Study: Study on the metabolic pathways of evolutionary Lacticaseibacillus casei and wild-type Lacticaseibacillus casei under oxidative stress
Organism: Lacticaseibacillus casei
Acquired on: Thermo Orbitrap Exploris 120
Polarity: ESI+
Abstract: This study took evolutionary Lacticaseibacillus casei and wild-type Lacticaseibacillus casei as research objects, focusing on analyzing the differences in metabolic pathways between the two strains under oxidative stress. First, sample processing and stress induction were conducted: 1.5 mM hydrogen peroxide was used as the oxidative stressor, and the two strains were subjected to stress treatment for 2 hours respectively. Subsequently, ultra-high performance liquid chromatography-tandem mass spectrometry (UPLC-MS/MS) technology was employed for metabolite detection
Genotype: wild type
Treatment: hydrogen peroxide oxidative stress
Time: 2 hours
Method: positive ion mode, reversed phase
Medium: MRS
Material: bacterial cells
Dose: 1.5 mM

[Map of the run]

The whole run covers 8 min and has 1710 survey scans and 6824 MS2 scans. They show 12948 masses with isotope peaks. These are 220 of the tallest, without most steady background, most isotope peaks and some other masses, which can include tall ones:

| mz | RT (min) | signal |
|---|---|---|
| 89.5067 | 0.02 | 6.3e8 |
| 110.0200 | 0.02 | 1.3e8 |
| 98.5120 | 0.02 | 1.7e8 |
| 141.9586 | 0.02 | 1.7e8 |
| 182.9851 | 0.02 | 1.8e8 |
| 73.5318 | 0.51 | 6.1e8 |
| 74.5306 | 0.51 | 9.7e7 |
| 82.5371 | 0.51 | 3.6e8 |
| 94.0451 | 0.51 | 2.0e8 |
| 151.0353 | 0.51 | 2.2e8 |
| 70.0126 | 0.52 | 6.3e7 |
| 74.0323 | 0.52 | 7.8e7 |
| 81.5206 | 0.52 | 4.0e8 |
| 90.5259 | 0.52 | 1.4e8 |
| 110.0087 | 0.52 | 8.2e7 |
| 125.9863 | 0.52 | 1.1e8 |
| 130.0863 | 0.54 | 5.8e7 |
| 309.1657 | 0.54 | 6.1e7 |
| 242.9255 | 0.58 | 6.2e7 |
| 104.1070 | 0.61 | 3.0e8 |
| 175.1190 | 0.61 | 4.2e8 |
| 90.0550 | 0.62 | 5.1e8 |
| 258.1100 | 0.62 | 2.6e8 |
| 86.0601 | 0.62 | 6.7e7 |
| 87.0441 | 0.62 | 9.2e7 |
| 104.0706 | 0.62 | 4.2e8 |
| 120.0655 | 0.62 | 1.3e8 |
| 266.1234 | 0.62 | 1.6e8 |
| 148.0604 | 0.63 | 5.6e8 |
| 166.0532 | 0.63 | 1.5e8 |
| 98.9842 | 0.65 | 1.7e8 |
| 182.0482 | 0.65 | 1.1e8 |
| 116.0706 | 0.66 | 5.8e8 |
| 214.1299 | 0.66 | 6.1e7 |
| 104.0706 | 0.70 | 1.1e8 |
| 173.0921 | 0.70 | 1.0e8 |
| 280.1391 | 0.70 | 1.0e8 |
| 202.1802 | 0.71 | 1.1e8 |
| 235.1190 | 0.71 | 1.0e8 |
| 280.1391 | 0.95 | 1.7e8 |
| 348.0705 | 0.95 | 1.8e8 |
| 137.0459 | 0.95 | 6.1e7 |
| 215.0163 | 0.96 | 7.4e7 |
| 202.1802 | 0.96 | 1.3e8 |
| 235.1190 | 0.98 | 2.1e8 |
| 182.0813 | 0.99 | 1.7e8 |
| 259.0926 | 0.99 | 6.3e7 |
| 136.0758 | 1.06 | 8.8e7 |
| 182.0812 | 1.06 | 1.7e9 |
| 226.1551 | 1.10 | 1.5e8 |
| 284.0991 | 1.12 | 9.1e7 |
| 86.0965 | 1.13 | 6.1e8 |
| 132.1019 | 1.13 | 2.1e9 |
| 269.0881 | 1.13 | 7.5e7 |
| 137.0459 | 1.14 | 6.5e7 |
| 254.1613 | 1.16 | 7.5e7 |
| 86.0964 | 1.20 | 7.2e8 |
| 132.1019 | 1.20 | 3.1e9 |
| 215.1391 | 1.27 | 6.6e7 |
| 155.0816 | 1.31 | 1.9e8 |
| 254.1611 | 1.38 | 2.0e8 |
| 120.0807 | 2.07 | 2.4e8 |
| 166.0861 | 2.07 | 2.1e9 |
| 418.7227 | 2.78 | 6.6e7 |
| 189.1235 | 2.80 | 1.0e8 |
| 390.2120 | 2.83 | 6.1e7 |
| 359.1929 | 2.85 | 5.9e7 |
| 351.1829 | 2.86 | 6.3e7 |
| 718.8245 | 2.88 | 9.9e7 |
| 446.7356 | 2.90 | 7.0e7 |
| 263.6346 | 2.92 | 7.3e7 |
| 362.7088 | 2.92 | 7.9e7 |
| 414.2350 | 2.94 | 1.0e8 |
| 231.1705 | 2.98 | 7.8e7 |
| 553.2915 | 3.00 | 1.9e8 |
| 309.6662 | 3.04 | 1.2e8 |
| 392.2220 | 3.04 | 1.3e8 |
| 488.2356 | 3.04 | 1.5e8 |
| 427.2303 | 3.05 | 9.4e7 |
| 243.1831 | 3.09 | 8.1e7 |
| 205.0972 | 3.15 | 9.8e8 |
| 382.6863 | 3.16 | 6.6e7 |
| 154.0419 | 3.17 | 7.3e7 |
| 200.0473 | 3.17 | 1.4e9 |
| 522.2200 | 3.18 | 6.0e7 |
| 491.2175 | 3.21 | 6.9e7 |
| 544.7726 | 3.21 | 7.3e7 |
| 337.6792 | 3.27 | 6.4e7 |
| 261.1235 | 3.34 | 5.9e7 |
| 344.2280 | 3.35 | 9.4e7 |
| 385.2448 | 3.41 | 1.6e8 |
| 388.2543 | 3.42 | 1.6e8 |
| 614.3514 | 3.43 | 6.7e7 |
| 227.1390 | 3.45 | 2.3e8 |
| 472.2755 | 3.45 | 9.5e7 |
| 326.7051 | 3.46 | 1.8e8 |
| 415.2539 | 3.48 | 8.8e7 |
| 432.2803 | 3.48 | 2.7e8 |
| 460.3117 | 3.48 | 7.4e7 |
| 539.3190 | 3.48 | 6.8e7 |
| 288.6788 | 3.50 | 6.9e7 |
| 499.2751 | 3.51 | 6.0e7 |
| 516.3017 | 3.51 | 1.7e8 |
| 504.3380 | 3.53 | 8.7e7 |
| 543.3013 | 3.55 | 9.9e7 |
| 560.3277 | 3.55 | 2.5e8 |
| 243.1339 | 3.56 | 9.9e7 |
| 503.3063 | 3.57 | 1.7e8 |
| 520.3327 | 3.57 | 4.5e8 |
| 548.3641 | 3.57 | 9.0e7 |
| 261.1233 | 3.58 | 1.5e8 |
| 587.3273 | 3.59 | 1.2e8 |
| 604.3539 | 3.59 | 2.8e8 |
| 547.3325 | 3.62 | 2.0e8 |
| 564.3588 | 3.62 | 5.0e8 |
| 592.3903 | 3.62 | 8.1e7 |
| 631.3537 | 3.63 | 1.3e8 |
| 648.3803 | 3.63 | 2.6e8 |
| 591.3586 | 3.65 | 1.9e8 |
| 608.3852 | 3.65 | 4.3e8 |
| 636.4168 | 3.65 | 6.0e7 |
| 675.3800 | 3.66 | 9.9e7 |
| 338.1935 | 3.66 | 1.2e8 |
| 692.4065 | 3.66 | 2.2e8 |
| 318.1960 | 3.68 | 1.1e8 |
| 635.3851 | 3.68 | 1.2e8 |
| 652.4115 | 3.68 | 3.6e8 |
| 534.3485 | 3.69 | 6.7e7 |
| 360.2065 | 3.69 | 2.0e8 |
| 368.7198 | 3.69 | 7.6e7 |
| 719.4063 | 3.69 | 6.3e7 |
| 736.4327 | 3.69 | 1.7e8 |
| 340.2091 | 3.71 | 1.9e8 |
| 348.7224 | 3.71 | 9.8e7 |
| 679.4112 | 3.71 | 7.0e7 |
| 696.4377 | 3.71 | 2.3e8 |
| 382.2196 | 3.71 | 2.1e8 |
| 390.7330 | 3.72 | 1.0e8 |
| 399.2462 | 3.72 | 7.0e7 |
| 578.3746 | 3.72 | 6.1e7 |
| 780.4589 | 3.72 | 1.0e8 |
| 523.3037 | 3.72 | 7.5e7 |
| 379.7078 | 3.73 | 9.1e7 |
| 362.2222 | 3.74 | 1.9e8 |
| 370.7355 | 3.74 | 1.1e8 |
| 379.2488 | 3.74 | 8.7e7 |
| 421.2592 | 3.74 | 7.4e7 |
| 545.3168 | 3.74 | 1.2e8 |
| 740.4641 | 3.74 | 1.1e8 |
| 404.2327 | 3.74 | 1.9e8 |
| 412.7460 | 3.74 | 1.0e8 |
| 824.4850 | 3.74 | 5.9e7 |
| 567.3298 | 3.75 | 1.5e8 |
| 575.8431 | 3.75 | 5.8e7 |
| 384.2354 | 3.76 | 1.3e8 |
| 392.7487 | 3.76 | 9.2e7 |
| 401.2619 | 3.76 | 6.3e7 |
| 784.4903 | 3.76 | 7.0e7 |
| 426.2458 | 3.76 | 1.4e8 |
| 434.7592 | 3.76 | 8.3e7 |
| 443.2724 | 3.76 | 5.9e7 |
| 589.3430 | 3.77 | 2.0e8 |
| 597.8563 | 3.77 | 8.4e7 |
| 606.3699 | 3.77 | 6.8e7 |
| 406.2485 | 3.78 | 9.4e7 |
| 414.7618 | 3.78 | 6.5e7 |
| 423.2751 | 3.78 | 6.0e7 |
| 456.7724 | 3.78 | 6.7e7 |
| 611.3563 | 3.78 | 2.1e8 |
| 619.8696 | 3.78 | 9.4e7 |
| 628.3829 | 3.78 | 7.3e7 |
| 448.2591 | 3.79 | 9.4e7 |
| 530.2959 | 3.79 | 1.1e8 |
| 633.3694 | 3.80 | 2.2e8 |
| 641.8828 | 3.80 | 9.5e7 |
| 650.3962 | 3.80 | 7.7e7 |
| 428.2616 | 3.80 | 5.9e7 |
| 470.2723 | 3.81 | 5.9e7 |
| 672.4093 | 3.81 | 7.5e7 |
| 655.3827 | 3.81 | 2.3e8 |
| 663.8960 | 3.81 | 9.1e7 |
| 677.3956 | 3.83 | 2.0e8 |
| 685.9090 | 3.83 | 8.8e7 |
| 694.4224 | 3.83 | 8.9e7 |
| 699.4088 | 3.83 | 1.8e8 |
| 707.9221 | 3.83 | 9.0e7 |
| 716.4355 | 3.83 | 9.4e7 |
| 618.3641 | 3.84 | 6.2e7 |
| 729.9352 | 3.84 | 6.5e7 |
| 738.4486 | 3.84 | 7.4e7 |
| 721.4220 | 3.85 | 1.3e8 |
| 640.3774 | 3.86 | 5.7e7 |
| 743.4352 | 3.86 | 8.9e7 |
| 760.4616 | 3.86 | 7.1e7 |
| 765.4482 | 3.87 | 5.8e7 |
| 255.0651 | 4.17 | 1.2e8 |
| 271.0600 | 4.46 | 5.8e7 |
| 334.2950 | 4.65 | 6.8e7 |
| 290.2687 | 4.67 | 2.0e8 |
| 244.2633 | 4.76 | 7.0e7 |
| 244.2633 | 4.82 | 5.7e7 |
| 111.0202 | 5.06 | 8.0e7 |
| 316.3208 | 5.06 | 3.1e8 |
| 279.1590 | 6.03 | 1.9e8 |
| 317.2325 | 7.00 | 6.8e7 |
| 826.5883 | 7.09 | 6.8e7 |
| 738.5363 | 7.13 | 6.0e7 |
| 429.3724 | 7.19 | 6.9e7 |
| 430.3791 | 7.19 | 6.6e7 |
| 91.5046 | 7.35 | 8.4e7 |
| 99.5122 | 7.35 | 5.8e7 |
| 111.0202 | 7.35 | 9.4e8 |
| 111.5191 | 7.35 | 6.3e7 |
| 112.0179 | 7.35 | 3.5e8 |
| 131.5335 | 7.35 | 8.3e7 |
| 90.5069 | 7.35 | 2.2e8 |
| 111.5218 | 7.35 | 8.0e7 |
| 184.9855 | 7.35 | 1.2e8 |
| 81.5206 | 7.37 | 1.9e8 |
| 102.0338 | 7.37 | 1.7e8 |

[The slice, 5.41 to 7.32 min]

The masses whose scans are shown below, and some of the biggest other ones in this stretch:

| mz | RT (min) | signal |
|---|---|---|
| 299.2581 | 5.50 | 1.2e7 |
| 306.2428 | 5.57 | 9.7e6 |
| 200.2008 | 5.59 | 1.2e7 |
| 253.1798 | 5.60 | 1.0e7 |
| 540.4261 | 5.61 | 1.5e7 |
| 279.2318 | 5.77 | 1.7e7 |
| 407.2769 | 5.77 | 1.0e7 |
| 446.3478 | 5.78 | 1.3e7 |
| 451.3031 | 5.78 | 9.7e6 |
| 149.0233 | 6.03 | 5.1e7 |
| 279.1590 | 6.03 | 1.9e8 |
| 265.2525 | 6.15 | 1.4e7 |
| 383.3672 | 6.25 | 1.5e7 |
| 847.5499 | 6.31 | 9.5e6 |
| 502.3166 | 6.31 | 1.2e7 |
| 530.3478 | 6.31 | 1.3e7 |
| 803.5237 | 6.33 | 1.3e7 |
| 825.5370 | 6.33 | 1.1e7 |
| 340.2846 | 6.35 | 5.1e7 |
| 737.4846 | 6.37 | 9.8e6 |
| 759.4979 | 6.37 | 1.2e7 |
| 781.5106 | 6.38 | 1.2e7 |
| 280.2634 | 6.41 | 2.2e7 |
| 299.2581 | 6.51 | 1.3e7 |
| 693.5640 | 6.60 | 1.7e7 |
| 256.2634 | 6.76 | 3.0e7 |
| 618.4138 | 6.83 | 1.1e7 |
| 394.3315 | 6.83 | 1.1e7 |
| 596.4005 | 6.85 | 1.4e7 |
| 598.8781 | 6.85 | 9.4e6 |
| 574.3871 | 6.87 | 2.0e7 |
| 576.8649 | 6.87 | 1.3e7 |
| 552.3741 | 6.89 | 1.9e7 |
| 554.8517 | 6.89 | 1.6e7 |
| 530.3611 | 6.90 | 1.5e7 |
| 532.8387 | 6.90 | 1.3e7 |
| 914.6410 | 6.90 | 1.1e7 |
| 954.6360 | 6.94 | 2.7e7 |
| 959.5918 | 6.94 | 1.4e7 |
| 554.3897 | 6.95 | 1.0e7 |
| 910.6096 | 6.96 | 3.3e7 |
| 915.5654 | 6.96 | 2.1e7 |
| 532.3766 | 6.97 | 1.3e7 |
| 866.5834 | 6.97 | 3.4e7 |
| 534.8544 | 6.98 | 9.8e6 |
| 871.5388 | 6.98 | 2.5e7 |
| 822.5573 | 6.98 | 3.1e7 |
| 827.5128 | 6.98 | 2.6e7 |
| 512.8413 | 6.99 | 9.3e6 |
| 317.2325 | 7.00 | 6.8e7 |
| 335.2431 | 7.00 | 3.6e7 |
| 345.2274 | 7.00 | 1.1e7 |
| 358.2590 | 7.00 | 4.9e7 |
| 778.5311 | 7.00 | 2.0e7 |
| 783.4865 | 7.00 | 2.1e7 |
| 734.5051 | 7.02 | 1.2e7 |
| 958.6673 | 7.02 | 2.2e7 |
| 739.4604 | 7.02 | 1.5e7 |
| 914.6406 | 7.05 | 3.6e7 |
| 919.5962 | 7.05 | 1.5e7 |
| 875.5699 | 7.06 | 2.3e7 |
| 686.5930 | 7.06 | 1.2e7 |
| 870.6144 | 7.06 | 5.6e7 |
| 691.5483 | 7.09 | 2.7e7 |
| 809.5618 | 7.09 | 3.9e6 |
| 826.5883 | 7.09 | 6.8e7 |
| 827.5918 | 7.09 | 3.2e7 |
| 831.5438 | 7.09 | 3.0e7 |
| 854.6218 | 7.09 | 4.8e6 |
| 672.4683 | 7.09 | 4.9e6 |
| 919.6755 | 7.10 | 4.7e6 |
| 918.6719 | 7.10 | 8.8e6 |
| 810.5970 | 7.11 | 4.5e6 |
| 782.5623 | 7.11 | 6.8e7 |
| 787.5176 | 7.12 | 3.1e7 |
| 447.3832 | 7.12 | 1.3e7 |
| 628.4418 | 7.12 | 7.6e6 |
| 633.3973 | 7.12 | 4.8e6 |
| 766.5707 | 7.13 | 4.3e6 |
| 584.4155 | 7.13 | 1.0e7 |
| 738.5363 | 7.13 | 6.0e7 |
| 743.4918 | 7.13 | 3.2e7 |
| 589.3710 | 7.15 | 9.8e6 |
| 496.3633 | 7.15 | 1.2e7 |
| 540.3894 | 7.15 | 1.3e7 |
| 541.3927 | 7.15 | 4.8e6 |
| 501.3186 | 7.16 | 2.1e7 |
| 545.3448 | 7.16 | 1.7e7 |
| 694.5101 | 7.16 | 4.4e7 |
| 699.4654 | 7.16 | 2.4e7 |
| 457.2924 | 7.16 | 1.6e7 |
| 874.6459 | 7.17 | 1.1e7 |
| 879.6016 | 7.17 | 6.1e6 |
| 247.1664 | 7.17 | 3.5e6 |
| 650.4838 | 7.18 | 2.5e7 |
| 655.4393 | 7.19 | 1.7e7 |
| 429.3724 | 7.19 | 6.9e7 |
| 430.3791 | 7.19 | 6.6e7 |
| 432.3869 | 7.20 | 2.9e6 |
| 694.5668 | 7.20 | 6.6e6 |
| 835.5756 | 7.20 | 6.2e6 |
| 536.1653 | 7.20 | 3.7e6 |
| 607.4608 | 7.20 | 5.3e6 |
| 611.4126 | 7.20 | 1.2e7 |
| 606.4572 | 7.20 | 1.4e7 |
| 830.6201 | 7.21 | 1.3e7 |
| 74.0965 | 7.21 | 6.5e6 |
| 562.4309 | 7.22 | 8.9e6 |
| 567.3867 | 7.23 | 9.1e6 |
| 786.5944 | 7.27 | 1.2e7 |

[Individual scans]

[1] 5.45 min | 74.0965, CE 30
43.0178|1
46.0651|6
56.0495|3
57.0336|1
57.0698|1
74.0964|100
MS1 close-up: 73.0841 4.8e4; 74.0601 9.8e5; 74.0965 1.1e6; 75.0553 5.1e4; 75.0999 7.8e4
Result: Composition C4H12N+; not identified further. The spectrum may be mixed.
Annotated peaks:
74.0964 C4H12N+ precursor
57.0698 C4H9+ (NH3 lost)
46.0651 C2H8N+ (C2H4 lost)

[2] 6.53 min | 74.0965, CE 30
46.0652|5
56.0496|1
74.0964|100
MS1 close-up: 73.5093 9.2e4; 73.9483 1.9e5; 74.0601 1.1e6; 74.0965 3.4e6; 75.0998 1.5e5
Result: Composition C4H12N+; not identified further.
Annotated peaks:
74.0964 C4H12N+ precursor
46.0652 C2H8N+ (C2H4 lost)

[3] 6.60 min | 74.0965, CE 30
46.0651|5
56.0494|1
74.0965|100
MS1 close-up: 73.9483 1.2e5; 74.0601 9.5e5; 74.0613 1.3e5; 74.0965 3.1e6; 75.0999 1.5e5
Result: Composition C4H12N+; not identified further.
Annotated peaks:
74.0965 C4H12N+ precursor
46.0651 C2H8N+ (C2H4 lost)

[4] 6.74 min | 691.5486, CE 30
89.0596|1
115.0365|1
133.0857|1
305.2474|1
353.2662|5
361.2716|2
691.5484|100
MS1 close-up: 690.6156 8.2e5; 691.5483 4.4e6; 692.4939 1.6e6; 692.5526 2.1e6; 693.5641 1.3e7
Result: Likely formula C40H76O7 ([M+Na]+, ion C40H76NaO7+). Another ion of the same compound would help confirm this.
Annotated peaks:
691.5484 C40H76NaO7+ precursor
361.2716 C21H38NaO3+
353.2662 C19H38NaO4+
305.2474 C20H33O2+
115.0365 C3H8NaO3+

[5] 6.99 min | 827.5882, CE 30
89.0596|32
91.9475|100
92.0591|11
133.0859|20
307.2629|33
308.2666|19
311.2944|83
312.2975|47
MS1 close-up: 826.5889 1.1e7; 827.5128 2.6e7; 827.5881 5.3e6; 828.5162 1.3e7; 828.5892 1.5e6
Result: Fragments with one fitting formula: 133.0859 C6H13O3+, 89.0596 C4H9O2+. No confident formula. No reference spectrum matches. The spectrum may be mixed.

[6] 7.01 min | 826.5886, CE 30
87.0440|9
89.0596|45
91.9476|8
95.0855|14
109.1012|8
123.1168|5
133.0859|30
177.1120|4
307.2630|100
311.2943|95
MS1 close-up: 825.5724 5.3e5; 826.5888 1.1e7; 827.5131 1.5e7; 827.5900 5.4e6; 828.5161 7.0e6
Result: Likely formula C42H80O14 ([M+NH4]+, ion C42H84NO14+). A better scan would help confirm this.
Possible structures for C42H80O14 [M+NH4]+ (probability):
CCCCCC=CCC=CCCCCCCCC(=O)OCCOCCOCCOCCOCCOCCOCCOCCOCCOCCOCCOCCO (in silico) 0.13
something else 0.87
Annotated peaks:
311.2943 C20H39O2+
307.2630 C20H35O2+
177.1120 C8H17O4+
133.0859 C6H13O3+
123.1168 C9H15+
109.1012 C8H13+
95.0855 C7H11+
89.0596 C4H9O2+
87.0440 C4H7O2+

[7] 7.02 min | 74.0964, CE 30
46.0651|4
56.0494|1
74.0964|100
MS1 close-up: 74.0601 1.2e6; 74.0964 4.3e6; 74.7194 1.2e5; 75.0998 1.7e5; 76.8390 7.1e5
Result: Composition C4H12N+; not identified further.
Annotated peaks:
74.0964 C4H12N+ precursor
46.0651 C2H8N+ (C2H4 lost)

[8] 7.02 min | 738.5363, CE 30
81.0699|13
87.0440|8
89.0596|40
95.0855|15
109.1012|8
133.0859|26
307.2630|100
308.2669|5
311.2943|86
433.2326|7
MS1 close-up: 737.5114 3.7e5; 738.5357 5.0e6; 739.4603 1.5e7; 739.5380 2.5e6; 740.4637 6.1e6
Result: [M+NH4]+ of C38H72O12; a weak lead is CCCCCC=CCC=CCCCCCCCC(=O)OCCOCCOCCOCCOCCOCCOCCOCCOCCOCCO or something close to it.
Annotated peaks:
311.2943 C20H39O2+
307.2630 C20H35O2+
133.0859 C6H13O3+
109.1012 C8H13+
95.0855 C7H11+
89.0596 C4H9O2+
87.0440 C4H7O2+
81.0699 C6H9+

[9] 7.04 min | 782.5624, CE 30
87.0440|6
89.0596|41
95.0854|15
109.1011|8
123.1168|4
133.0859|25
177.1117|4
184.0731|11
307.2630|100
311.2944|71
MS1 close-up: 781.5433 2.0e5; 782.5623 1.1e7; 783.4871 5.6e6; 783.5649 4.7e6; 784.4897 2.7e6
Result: Likely formula C40H76O13 ([M+NH4]+, ion C40H80NO13+). A better scan would help confirm this.
Possible structures for C40H76O13 [M+NH4]+ (probability):
CCCCCC=CCC=CCCCCCCCC(=O)OCCOCCOCCOCCOCCOCCOCCOCCOCCOCCOCCO (in silico) 0.14
something else 0.86
Annotated peaks:
311.2944 C20H39O2+
307.2630 C20H35O2+
177.1117 C8H17O4+
133.0859 C6H13O3+
123.1168 C9H15+
109.1011 C8H13+
95.0854 C7H11+
89.0596 C4H9O2+
87.0440 C4H7O2+

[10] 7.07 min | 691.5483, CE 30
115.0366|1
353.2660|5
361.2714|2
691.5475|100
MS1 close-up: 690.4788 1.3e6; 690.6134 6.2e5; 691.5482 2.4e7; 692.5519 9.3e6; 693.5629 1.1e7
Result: Likely formula C40H76O7 ([M+Na]+, ion C40H76NaO7+). Another ion of the same compound would help confirm this.
Annotated peaks:
691.5475 C40H76NaO7+ precursor
361.2714 C21H38NaO3+
353.2660 C19H38NaO4+
115.0366 C3H8NaO3+

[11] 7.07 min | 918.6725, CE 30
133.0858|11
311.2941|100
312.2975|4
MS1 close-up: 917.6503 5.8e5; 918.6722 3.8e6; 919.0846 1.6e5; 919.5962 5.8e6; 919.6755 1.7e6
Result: [M+NH4]+ of C46H92O16; a weak lead is CCCCCCCCCCCCCCCCCC(=O)OCCOCCOCCOCCOCCOCCOCCOCCOCCOCCOCCOCCOCCOCCO or something close to it.
Annotated peaks:
311.2941 C20H39O2+
133.0858 C6H13O3+

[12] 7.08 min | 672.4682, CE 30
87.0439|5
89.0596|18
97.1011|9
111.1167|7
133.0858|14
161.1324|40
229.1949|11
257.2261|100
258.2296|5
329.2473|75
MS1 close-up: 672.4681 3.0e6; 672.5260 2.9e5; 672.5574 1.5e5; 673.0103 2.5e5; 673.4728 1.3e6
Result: Likely formula C36H62O10 ([M+NH4]+, ion C36H66NO10+).
Annotated peaks:
329.2473 C22H33O2+
257.2261 C19H29+
229.1949 C17H25+
161.1324 C12H17+
111.1167 C8H15+
97.1011 C7H13+
87.0439 C4H7O2+

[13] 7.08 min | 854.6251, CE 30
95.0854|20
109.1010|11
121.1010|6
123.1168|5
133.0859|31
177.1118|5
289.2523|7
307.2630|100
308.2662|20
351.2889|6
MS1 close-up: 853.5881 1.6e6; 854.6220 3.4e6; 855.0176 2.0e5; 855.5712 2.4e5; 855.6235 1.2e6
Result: Fragments with one fitting formula: 133.0859 C6H13O3+, 121.1010 C9H13+, 109.1010 C8H13+, 95.0854 C7H11+. No confident formula. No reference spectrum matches.

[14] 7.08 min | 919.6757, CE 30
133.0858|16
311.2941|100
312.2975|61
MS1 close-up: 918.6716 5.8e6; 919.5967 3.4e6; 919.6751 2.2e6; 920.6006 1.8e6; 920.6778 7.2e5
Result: [M+NH4]+ of C46H92O16; a weak lead is CCCCCCCCCCCCCCCCCC(=O)OCCOCCOCCOCCOCCOCCOCCOCCOCCOCCOCCOCCOCCOCCO or something close to it. The selected precursor is its M+1 isotope peak. The spectrum may be mixed.

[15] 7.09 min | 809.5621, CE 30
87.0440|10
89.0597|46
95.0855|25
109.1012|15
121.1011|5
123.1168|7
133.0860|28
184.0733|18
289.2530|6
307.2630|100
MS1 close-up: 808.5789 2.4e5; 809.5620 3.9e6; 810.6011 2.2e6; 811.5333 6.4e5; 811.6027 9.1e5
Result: Appears at about the same time as scan 6, and the two masses fit one molecule, C42H80O14, as [M+NH4]+ there and [M+H]+ here. That would make the ion C42H81O14+.
Annotated peaks:
307.2630 C20H35O2+
289.2530 C20H33O+
133.0860 C6H13O3+
123.1168 C9H15+
121.1011 C9H13+
109.1012 C8H13+
95.0855 C7H11+
89.0597 C4H9O2+
87.0440 C4H7O2+

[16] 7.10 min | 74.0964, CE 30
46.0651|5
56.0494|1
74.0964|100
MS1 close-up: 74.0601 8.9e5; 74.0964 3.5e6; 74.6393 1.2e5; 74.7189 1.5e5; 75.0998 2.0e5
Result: Composition C4H12N+; not identified further.
Annotated peaks:
74.0964 C4H12N+ precursor
46.0651 C2H8N+ (C2H4 lost)

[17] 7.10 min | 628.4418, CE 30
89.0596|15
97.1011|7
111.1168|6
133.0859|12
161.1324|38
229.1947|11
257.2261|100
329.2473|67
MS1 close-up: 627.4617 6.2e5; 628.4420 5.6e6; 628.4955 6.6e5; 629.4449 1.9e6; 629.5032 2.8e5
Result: Likely formula C34H58O9 ([M+NH4]+, ion C34H62NO9+).
Annotated peaks:
329.2473 C22H33O2+
257.2261 C19H29+
229.1947 C17H25+
161.1324 C12H17+
111.1168 C8H15+
97.1011 C7H13+

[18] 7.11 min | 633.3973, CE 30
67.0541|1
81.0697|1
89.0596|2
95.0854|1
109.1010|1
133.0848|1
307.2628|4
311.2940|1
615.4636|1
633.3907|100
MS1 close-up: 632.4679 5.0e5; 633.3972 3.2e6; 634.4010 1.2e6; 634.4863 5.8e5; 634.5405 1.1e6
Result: Appears at about the same time as scan 17, and together they fit one molecule, C34H58O9, as [M+NH4]+ there and [M+Na]+ here. Going by this scan only: Tentative formulas, best first: C34H58NaO9+, score 0.79. The first would be C34H58O9 as [M+Na]+. Assuming C34H58NaO9+: peaks explained: 311.2940 C20H39O2+, 307.2628 C20H35O2+, 109.1010 C8H13+, 95.0854 C7H11+, 81.0697 C6H9+, 67.0541 C5H7+. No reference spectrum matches.

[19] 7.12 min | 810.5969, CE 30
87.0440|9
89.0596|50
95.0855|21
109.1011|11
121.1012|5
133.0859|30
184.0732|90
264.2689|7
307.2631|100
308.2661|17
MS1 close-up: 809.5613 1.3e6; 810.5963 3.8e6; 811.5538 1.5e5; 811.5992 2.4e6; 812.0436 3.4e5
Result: Fragments with one fitting formula: 133.0859 C6H13O3+, 121.1012 C9H13+, 109.1011 C8H13+, 95.0855 C7H11+, 89.0596 C4H9O2+, 87.0440 C4H7O2+. No confident formula. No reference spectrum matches.

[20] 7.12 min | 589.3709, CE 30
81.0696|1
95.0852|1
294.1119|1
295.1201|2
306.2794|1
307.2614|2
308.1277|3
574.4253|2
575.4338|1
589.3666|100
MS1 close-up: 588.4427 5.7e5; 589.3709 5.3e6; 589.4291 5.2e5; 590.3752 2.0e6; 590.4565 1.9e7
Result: Fragments with one fitting formula: 95.0852 C7H11+, 81.0696 C6H9+. No confident formula. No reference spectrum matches.

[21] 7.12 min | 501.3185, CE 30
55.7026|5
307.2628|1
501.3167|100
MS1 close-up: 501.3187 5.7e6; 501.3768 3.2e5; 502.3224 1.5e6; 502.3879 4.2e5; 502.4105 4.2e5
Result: Composition C28H46NaO6+; not identified further. Another ion of the same compound would help confirm this.

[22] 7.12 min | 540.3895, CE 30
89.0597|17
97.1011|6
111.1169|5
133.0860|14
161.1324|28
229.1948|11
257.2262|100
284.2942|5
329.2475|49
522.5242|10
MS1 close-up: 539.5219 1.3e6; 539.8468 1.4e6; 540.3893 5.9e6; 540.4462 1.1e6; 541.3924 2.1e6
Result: [M+NH4]+ of C30H50O7; best candidate, uncertain: CC(C)C1=CC2=CCC3C(C)(C(=O)OCCOCCOCCOCCOCCO)CCCC3(C)C2CC1.
Possible structures for C30H50O7 [M+NH4]+ (probability):
CC(C)C1=CC2=CCC3C(C)(C(=O)OCCOCCOCCOCCOCCO)CCCC3(C)C2CC1 0.70
something else 0.30
Annotated peaks:
284.2942 C18H38NO+
257.2262 C19H29+
229.1948 C17H25+
161.1324 C12H17+
111.1169 C8H15+
97.1011 C7H13+

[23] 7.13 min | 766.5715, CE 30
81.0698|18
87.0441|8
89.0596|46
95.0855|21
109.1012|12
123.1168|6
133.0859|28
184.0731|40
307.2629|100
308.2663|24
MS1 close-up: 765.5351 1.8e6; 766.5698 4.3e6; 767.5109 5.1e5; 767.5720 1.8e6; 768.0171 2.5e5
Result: Fragments with one fitting formula: 133.0859 C6H13O3+, 123.1168 C9H15+, 109.1012 C8H13+, 95.0855 C7H11+, 89.0596 C4H9O2+, 87.0441 C4H7O2+, 81.0698 C6H9+. No confident formula. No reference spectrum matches.

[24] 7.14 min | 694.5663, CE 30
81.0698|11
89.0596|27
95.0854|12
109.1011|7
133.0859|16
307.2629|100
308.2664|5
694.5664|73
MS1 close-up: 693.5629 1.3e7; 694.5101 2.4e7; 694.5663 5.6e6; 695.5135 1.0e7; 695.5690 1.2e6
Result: Best ion formula, uncertain: C40H78NaO7+. The selected precursor is its M+1 isotope peak. The spectrum may be mixed.

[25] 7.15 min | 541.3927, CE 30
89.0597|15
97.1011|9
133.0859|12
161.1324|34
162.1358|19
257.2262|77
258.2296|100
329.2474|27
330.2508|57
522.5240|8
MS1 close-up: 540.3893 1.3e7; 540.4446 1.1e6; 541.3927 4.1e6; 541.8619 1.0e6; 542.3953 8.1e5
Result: Composition C30H54NO7+; not identified further. The selected precursor is its M+1 isotope peak.

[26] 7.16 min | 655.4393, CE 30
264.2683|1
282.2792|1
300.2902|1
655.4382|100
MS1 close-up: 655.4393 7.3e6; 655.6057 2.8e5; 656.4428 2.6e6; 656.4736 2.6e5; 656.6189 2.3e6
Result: Composition C34H64NaO10+; not identified further. Another ion of the same compound would help confirm this.

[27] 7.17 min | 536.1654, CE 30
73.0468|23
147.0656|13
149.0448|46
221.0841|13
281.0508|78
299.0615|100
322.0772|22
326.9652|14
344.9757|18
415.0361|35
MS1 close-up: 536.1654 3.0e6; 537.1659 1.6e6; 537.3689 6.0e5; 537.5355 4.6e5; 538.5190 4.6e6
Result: Fragments with one fitting formula: 149.0448 C5H9O5+, 147.0656 C6H11O4+. No confident formula. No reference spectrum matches.

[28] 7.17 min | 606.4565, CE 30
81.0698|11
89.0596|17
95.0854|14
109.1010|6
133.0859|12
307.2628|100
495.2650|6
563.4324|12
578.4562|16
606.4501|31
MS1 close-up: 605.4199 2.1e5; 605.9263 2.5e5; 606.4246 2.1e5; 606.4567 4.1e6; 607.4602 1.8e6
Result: Likely formula C32H60O9 ([M+NH4]+, ion C32H64NO9+). A better scan would help confirm this.
Possible structures for C32H60O9 [M+NH4]+ (probability):
CCCCCC=CCC=CCCCCCCCC(=O)OCCOCCOCCOCCOCCOCCOCCO (in silico) 0.15
something else 0.85
Annotated peaks:
307.2628 C20H35O2+
109.1010 C8H13+
95.0854 C7H11+
81.0698 C6H9+

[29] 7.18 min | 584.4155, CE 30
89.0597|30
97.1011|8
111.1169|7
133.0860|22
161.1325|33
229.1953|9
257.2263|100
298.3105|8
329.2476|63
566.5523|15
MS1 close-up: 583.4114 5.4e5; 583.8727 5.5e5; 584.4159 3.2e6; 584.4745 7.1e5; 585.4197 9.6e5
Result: Likely formula C32H54O8 ([M+NH4]+, ion C32H58NO8+).
Annotated peaks:
298.3105 C19H40NO+
257.2263 C19H29+
229.1953 C17H25+
161.1325 C12H17+
111.1169 C8H15+
97.1011 C7H13+

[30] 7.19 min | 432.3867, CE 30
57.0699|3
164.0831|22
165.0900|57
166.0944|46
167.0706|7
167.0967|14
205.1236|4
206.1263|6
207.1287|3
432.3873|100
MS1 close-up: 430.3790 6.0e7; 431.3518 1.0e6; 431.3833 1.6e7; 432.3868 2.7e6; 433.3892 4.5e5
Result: Fragments with one fitting formula: 167.0706 C9H11O3+, 57.0699 C4H9+. No confident formula. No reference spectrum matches.

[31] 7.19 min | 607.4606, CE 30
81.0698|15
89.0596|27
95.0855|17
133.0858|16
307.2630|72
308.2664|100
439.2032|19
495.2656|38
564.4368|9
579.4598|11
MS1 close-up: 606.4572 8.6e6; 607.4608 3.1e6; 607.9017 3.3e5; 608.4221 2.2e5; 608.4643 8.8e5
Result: Composition C32H64NO9+; not identified further. The selected precursor is its M+1 isotope peak.

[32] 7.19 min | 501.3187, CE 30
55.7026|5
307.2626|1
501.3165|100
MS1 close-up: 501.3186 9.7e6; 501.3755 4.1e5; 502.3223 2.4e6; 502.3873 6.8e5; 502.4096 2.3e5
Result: Composition C28H46NaO6+; not identified further. Another ion of the same compound would help confirm this.

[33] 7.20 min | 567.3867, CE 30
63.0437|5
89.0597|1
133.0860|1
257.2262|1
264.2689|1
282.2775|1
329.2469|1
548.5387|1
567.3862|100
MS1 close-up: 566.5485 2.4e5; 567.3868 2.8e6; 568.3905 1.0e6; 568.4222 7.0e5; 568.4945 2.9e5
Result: [M+Na]+ of C30H56O8; a weak lead is CCCCCC=CCC=CCCCCCCCC(=O)OCCOCCOCCOCCOCCOCCO or something close to it. Likely class: Fatty Acyls. Another ion of the same compound would help confirm this.
Annotated peaks:
567.3862 C30H56NaO8+ precursor
257.2262 C19H29+
63.0437 C2H7O2+

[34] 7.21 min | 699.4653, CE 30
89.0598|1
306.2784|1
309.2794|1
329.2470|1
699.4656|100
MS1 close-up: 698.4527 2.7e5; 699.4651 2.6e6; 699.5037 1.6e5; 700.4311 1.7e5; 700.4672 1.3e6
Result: Likely formula C36H68O11 ([M+Na]+, ion C36H68NaO11+). Likely class: Fatty Acyls. Another ion of the same compound would help confirm this.
Annotated peaks:
699.4656 C36H68NaO11+ precursor
329.2470 C22H33O2+
309.2794 C20H37O2+
89.0598 C4H9O2+

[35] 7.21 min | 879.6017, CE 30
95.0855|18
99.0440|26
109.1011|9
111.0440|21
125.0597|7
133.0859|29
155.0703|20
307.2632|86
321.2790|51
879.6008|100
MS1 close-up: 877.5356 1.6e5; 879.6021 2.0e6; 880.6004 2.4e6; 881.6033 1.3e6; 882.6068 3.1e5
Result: Fragments with one fitting formula: 155.0703 C8H11O3+, 133.0859 C6H13O3+, 125.0597 C7H9O2+, 111.0440 C6H7O2+, 109.1011 C8H13+, 99.0440 C5H7O2+, 95.0855 C7H11+. No confident formula. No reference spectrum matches.

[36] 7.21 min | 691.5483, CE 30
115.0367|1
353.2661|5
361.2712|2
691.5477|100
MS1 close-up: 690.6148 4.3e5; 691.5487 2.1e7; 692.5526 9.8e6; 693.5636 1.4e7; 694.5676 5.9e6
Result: Likely formula C40H76O7 ([M+Na]+, ion C40H76NaO7+). Another ion of the same compound would help confirm this.
Annotated peaks:
691.5477 C40H76NaO7+ precursor
361.2712 C21H38NaO3+
353.2661 C19H38NaO4+
115.0367 C3H8NaO3+

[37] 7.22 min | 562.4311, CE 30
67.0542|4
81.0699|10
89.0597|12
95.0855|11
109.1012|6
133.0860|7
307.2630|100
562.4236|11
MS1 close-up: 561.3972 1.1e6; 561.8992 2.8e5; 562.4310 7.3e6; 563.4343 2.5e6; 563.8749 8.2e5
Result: Appears at about the same time as scan 33, and the two masses fit one molecule, C30H56O8, as [M+Na]+ there and [M+NH4]+ here. [M+NH4]+ of C30H56O8; a weak lead is CCCCCC=CCC=CCCCCCCCC(=O)OCCOCCOCCOCCOCCOCCO or something close to it. Likely class: Fatty Acyls.
Annotated peaks:
307.2630 C20H35O2+
109.1012 C8H13+
95.0855 C7H11+
81.0699 C6H9+
67.0542 C5H7+

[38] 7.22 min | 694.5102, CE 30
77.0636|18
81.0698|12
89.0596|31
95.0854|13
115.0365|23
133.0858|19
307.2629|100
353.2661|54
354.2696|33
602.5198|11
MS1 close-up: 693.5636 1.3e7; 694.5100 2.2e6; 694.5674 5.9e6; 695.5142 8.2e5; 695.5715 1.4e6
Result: Comes out with scan 34, and the two masses fit one molecule, C36H68O11, as [M+Na]+ there and [M+NH4]+ here. That would make the ion C36H72NO11+.
Possible structures for C36H68O11 [M+NH4]+ (probability):
CCCCCC=CCC=CCCCCCCCC(=O)OCCOCCOCCOCCOCCOCCOCCOCCOCCO (in silico) 0.18
something else 0.82
Annotated peaks:
307.2629 C20H35O2+
133.0858 C6H13O3+
95.0854 C7H11+
89.0596 C4H9O2+
81.0698 C6H9+

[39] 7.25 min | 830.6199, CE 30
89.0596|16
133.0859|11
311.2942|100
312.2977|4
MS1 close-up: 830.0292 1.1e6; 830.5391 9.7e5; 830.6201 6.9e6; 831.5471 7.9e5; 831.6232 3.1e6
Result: [M+NH4]+ of C42H84O14; probably CCCCCCCCCCCCCCCCCC(=O)OCCOCCOCCOCCOCCOCCOCCOCCOCCOCCOCCOCCO or a near isomer.
Annotated peaks:
311.2942 C20H39O2+
133.0859 C6H13O3+
89.0596 C4H9O2+

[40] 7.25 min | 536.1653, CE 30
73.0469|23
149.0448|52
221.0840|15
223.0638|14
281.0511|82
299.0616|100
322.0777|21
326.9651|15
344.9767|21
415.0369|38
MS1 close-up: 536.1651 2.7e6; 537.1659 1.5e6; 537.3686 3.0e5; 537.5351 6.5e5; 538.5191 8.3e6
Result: Fragments with one fitting formula: 149.0448 C5H9O5+. No confident formula. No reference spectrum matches.

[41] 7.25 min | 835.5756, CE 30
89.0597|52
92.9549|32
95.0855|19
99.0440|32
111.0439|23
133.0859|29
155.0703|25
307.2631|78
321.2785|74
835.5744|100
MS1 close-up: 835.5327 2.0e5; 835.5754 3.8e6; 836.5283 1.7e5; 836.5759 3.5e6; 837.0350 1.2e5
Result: Elutes with scan 39, and the two masses fit one molecule, C42H84O14, as [M+NH4]+ there and [M+Na]+ here. [M+Na]+ of C42H84O14; a weak lead is CCCCCCCCCCCCCCCCCC(=O)OCCOCCOCCOCCOCCOCCOCCOCCOCCOCCOCCOCCO or something close to it. Likely class: Fatty Acyls. Another ion of the same compound would help confirm this.
Annotated peaks:
835.5744 C42H84NaO14+ precursor
321.2785 C21H37O2+
307.2631 C20H35O2+
155.0703 C8H11O3+
133.0859 C6H13O3+
111.0439 C6H7O2+
99.0440 C5H7O2+
95.0855 C7H11+
89.0597 C4H9O2+

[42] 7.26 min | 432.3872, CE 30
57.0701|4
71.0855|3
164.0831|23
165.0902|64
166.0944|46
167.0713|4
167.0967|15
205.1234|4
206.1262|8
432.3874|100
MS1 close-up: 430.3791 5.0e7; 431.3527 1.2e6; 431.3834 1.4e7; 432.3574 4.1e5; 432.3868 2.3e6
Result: Fragments with one fitting formula: 71.0855 C5H11+, 57.0701 C4H9+. No confident formula. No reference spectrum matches.

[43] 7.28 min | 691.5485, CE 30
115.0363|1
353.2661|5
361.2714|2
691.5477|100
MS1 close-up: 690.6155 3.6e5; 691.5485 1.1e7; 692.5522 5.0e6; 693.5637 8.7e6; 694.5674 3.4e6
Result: Likely formula C40H76O7 ([M+Na]+, ion C40H76NaO7+). Another ion of the same compound would help confirm this.
Annotated peaks:
691.5477 C40H76NaO7+ precursor
361.2714 C21H38NaO3+
353.2661 C19H38NaO4+
115.0363 C3H8NaO3+

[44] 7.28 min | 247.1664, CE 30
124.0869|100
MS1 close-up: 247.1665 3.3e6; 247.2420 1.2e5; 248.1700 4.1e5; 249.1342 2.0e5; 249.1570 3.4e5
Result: Best ion formula, uncertain: C12H19N6+.
Annotated peaks:
124.0869 C6H10N3+

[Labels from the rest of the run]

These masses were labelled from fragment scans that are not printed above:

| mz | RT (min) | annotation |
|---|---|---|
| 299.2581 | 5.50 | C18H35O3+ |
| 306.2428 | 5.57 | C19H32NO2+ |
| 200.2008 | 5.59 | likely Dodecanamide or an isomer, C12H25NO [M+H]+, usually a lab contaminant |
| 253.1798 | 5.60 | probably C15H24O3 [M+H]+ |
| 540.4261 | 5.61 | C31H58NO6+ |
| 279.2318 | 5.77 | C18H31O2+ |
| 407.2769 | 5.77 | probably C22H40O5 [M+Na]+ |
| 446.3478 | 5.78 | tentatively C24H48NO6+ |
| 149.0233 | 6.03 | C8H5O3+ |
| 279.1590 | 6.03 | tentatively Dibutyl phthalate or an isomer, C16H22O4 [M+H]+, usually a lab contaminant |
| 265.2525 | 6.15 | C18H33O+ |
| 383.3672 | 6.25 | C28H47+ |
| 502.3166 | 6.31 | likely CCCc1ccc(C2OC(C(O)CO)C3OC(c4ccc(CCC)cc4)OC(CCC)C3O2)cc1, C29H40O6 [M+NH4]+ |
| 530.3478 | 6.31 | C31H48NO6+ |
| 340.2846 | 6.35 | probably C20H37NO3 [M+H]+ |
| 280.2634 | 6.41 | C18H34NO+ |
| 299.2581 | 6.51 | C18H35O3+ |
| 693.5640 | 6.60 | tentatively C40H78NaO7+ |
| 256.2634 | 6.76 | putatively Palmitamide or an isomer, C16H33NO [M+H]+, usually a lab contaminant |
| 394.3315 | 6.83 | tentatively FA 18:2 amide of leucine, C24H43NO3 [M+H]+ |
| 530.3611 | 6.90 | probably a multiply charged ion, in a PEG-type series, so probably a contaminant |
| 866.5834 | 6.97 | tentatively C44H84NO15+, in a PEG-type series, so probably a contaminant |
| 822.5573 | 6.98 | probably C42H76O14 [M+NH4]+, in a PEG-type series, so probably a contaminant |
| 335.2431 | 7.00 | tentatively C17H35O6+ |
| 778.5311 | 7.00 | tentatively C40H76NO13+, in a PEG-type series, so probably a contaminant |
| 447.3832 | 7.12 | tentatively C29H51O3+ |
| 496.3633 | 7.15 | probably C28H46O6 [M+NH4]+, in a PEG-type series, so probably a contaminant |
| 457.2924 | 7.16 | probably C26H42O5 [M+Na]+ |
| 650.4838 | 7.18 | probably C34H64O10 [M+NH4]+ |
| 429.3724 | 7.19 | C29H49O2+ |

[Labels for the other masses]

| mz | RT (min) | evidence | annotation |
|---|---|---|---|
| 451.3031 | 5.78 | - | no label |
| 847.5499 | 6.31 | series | probably an ethoxylated polymer, one of a series 44.026 Da apart in neutral mass |
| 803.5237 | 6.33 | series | probably an ethoxylated polymer, one of a series 44.026 Da apart in neutral mass |
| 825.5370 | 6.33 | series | probably an ethoxylated polymer, one of a series 44.026 Da apart in neutral mass |
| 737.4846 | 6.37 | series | probably an ethoxylated polymer, one of a series 44.026 Da apart in neutral mass |
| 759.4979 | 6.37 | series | probably an ethoxylated polymer, one of a series 44.026 Da apart in neutral mass |
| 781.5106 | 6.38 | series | probably an ethoxylated polymer, one of a series 44.026 Da apart in neutral mass |
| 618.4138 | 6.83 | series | probably an ethoxylated polymer, one of a series 44.026 Da apart in neutral mass |
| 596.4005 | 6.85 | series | probably an ethoxylated polymer, one of a series 44.026 Da apart in neutral mass |
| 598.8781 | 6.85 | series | probably an ethoxylated polymer, one of a series 44.026 Da apart in neutral mass |
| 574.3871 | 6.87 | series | probably an ethoxylated polymer, one of a series 44.026 Da apart in neutral mass |
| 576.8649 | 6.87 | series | probably an ethoxylated polymer, one of a series 44.026 Da apart in neutral mass |
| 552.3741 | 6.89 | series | probably an ethoxylated polymer, one of a series 44.026 Da apart in neutral mass |
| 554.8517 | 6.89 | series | probably an ethoxylated polymer, one of a series 44.026 Da apart in neutral mass |
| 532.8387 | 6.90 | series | probably an ethoxylated polymer, one of a series 44.026 Da apart in neutral mass |
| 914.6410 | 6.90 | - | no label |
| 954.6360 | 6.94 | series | probably an ethoxylated polymer, one of a series 44.026 Da apart in neutral mass |
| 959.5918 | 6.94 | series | probably an ethoxylated polymer, one of a series 44.026 Da apart in neutral mass |
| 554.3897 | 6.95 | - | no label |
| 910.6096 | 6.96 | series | probably an ethoxylated polymer, one of a series 44.026 Da apart in neutral mass |
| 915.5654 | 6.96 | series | probably an ethoxylated polymer, one of a series 44.026 Da apart in neutral mass |
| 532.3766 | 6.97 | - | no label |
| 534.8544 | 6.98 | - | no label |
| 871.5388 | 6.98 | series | probably an ethoxylated polymer, one of a series 44.026 Da apart in neutral mass |
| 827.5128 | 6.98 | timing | probably [M+Na]+ of the molecule that gives 822.5573 (C42H76O14), in a PEG-type series, so probably a contaminant |
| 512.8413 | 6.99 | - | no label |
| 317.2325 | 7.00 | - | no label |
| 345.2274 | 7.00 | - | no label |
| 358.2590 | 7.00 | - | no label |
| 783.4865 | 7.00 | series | probably an ethoxylated polymer, one of a series 44.026 Da apart in neutral mass |
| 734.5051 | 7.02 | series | probably an ethoxylated polymer, one of a series 44.026 Da apart in neutral mass |
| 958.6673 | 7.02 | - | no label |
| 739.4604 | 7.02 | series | probably an ethoxylated polymer, one of a series 44.026 Da apart in neutral mass |
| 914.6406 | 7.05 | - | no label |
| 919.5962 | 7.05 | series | probably an ethoxylated polymer, one of a series 44.026 Da apart in neutral mass |
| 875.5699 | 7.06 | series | probably an ethoxylated polymer, one of a series 44.026 Da apart in neutral mass |
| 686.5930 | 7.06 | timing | probably [M+NH4]+ of the molecule that gives 691.5483 (C40H76O7) |
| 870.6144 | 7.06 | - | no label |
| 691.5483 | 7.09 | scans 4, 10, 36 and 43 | probably C40H76O7 [M+Na]+ |
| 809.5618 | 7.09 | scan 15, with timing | probably [M+H]+ of the molecule that gives 826.5883 (C42H80O14) |
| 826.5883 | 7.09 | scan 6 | probably C42H80O14 [M+NH4]+ |
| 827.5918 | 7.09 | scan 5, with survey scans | probably an isotope peak of 826.5883 |
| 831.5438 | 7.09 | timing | probably [M+Na]+ of the molecule that gives 826.5883 (C42H80O14) |
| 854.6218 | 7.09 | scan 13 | no label |
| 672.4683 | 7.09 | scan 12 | probably C36H62O10 [M+NH4]+ |
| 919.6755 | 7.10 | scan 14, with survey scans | probably an isotope peak of 918.6719 |
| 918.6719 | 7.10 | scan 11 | tentatively CCCCCCCCCCCCCCCCCC(=O)OCCOCCOCCOCCOCCOCCOCCOCCOCCOCCOCCOCCOCCOCCO or an isomer, C46H92O16 [M+NH4]+, usually a lab contaminant |
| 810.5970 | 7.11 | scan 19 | no label |
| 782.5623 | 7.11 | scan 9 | probably C40H76O13 [M+NH4]+ |
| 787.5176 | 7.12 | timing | probably [M+Na]+ of the molecule that gives 782.5623 (C40H76O13) |
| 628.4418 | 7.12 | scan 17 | probably C34H58O9 [M+NH4]+, in a PEG-type series, so probably a contaminant |
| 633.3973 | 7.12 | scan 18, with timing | probably [M+Na]+ of the molecule that gives 628.4418 (C34H58O9), in a PEG-type series, so probably a contaminant |
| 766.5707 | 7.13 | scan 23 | no label |
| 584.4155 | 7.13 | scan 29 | probably C32H54O8 [M+NH4]+, in a PEG-type series, so probably a contaminant |
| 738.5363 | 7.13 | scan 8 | tentatively CCCCCC=CCC=CCCCCCCCC(=O)OCCOCCOCCOCCOCCOCCOCCOCCOCCOCCO or an isomer, C38H72O12 [M+NH4]+, usually a lab contaminant |
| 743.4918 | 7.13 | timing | probably [M+Na]+ of the molecule that gives 738.5363 (C38H72O12), usually a lab contaminant |
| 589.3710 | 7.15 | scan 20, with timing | probably [M+Na]+ of the molecule that gives 584.4155 (C32H54O8), in a PEG-type series, so probably a contaminant |
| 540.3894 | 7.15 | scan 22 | tentatively CC(C)C1=CC2=CCC3C(C)(C(=O)OCCOCCOCCOCCOCCO)CCCC3(C)C2CC1, C30H50O7 [M+NH4]+, usually a lab contaminant |
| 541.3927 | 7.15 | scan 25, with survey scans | probably an isotope peak of 540.3894 |
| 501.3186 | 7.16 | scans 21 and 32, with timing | probably [M+Na]+ of the molecule that gives 496.3633 (C28H46O6), in a PEG-type series, so probably a contaminant |
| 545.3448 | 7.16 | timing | probably [M+Na]+ of the molecule that gives 540.3894 (C30H50O7), usually a lab contaminant |
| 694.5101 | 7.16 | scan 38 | probably C36H68O11 [M+NH4]+ (the spectrum may be mixed) |
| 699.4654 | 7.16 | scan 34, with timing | probably [M+Na]+ of the molecule that gives 694.5101 (C36H68O11) |
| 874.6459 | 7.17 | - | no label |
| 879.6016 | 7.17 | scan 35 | no label |
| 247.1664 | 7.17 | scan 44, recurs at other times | tentatively C12H19N6+ (perhaps background, or a peak's tail) |
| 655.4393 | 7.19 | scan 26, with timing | probably [M+Na]+ of the molecule that gives 650.4838 (C34H64O10) |
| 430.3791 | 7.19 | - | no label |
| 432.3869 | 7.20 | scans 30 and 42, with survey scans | probably an isotope peak of 430.3791 |
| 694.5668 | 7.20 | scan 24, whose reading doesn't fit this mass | no label |
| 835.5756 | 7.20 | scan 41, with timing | probably [M+Na]+ of the molecule that gives 830.6201 (C42H84O14), usually a lab contaminant |
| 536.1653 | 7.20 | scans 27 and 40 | no label |
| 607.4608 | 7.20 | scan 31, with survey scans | probably an isotope peak of 606.4572 |
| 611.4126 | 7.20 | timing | probably [M+Na]+ of the molecule that gives 606.4572 (C32H60O9) |
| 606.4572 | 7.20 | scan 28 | probably C32H60O9 [M+NH4]+ |
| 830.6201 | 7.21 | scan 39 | likely CCCCCCCCCCCCCCCCCC(=O)OCCOCCOCCOCCOCCOCCOCCOCCOCCOCCOCCOCCO or an isomer, C42H84O14 [M+NH4]+, usually a lab contaminant |
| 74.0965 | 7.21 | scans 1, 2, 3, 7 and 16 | C4H12N+ (the spectrum may be mixed) |
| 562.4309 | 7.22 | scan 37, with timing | probably [M+NH4]+ of the molecule that gives 567.3867 (tentatively CCCCCC=CCC=CCCCCCCCC(=O)OCCOCCOCCOCCOCCOCCO or an isomer), usually a lab contaminant |
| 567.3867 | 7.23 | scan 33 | tentatively CCCCCC=CCC=CCCCCCCCC(=O)OCCOCCOCCOCCOCCOCCO or an isomer, C30H56O8 [M+Na]+, usually a lab contaminant |
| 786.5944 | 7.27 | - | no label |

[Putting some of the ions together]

- At 6.98 min, 2 masses probably come from one molecule, C42H76O14, in a PEG-type series, so probably a contaminant: 822.5573 [M+NH4]+ and 827.5128 [M+Na]+.
- At 7.09 min, 3 masses probably come from one molecule, C42H80O14: 826.5883 [M+NH4]+, 809.5618 [M+H]+ and 831.5438 [M+Na]+.
- At 7.09 min, 2 masses probably come from one molecule, C40H76O7: 691.5483 [M+Na]+ and 686.5930 [M+NH4]+.
- At 7.11 min, 2 masses probably come from one molecule, C40H76O13: 782.5623 [M+NH4]+ and 787.5176 [M+Na]+.
- At 7.12 min, 2 masses probably come from one molecule, C34H58O9, in a PEG-type series, so probably a contaminant: 628.4418 [M+NH4]+ and 633.3973 [M+Na]+.
- At 7.13 min, 2 masses probably come from one molecule, tentatively CCCCCC=CCC=CCCCCCCCC(=O)OCCOCCOCCOCCOCCOCCOCCOCCOCCOCCO or an isomer (C38H72O12), usually a lab contaminant: 738.5363 [M+NH4]+ and 743.4918 [M+Na]+.
- At 7.13 min, 2 masses probably come from one molecule, C32H54O8, in a PEG-type series, so probably a contaminant: 584.4155 [M+NH4]+ and 589.3710 [M+Na]+.
- At 7.15 min, 2 masses probably come from one molecule, tentatively CC(C)C1=CC2=CCC3C(C)(C(=O)OCCOCCOCCOCCOCCO)CCCC3(C)C2CC1 (C30H50O7), usually a lab contaminant: 540.3894 [M+NH4]+ and 545.3448 [M+Na]+.
- At 7.15 min, 2 masses probably come from one molecule, C28H46O6, in a PEG-type series, so probably a contaminant: 496.3633 [M+NH4]+ and 501.3186 [M+Na]+.
- At 7.16 min, 2 masses probably come from one molecule, C36H68O11: 694.5101 [M+NH4]+ and 699.4654 [M+Na]+.
- At 7.18 min, 2 masses probably come from one molecule, C34H64O10: 650.4838 [M+NH4]+ and 655.4393 [M+Na]+.
- At 7.20 min, 2 masses probably come from one molecule, C32H60O9: 606.4572 [M+NH4]+ and 611.4126 [M+Na]+.
- At 7.21 min, 2 masses probably come from one molecule, likely CCCCCCCCCCCCCCCCCC(=O)OCCOCCOCCOCCOCCOCCOCCOCCOCCOCCOCCOCCO or an isomer (C42H84O14), usually a lab contaminant: 830.6201 [M+NH4]+ and 835.5756 [M+Na]+.
- At 7.23 min, 2 masses probably come from one molecule, tentatively CCCCCC=CCC=CCCCCCCCC(=O)OCCOCCOCCOCCOCCOCCO or an isomer (C30H56O8), usually a lab contaminant: 567.3867 [M+Na]+ and 562.4309 [M+NH4]+.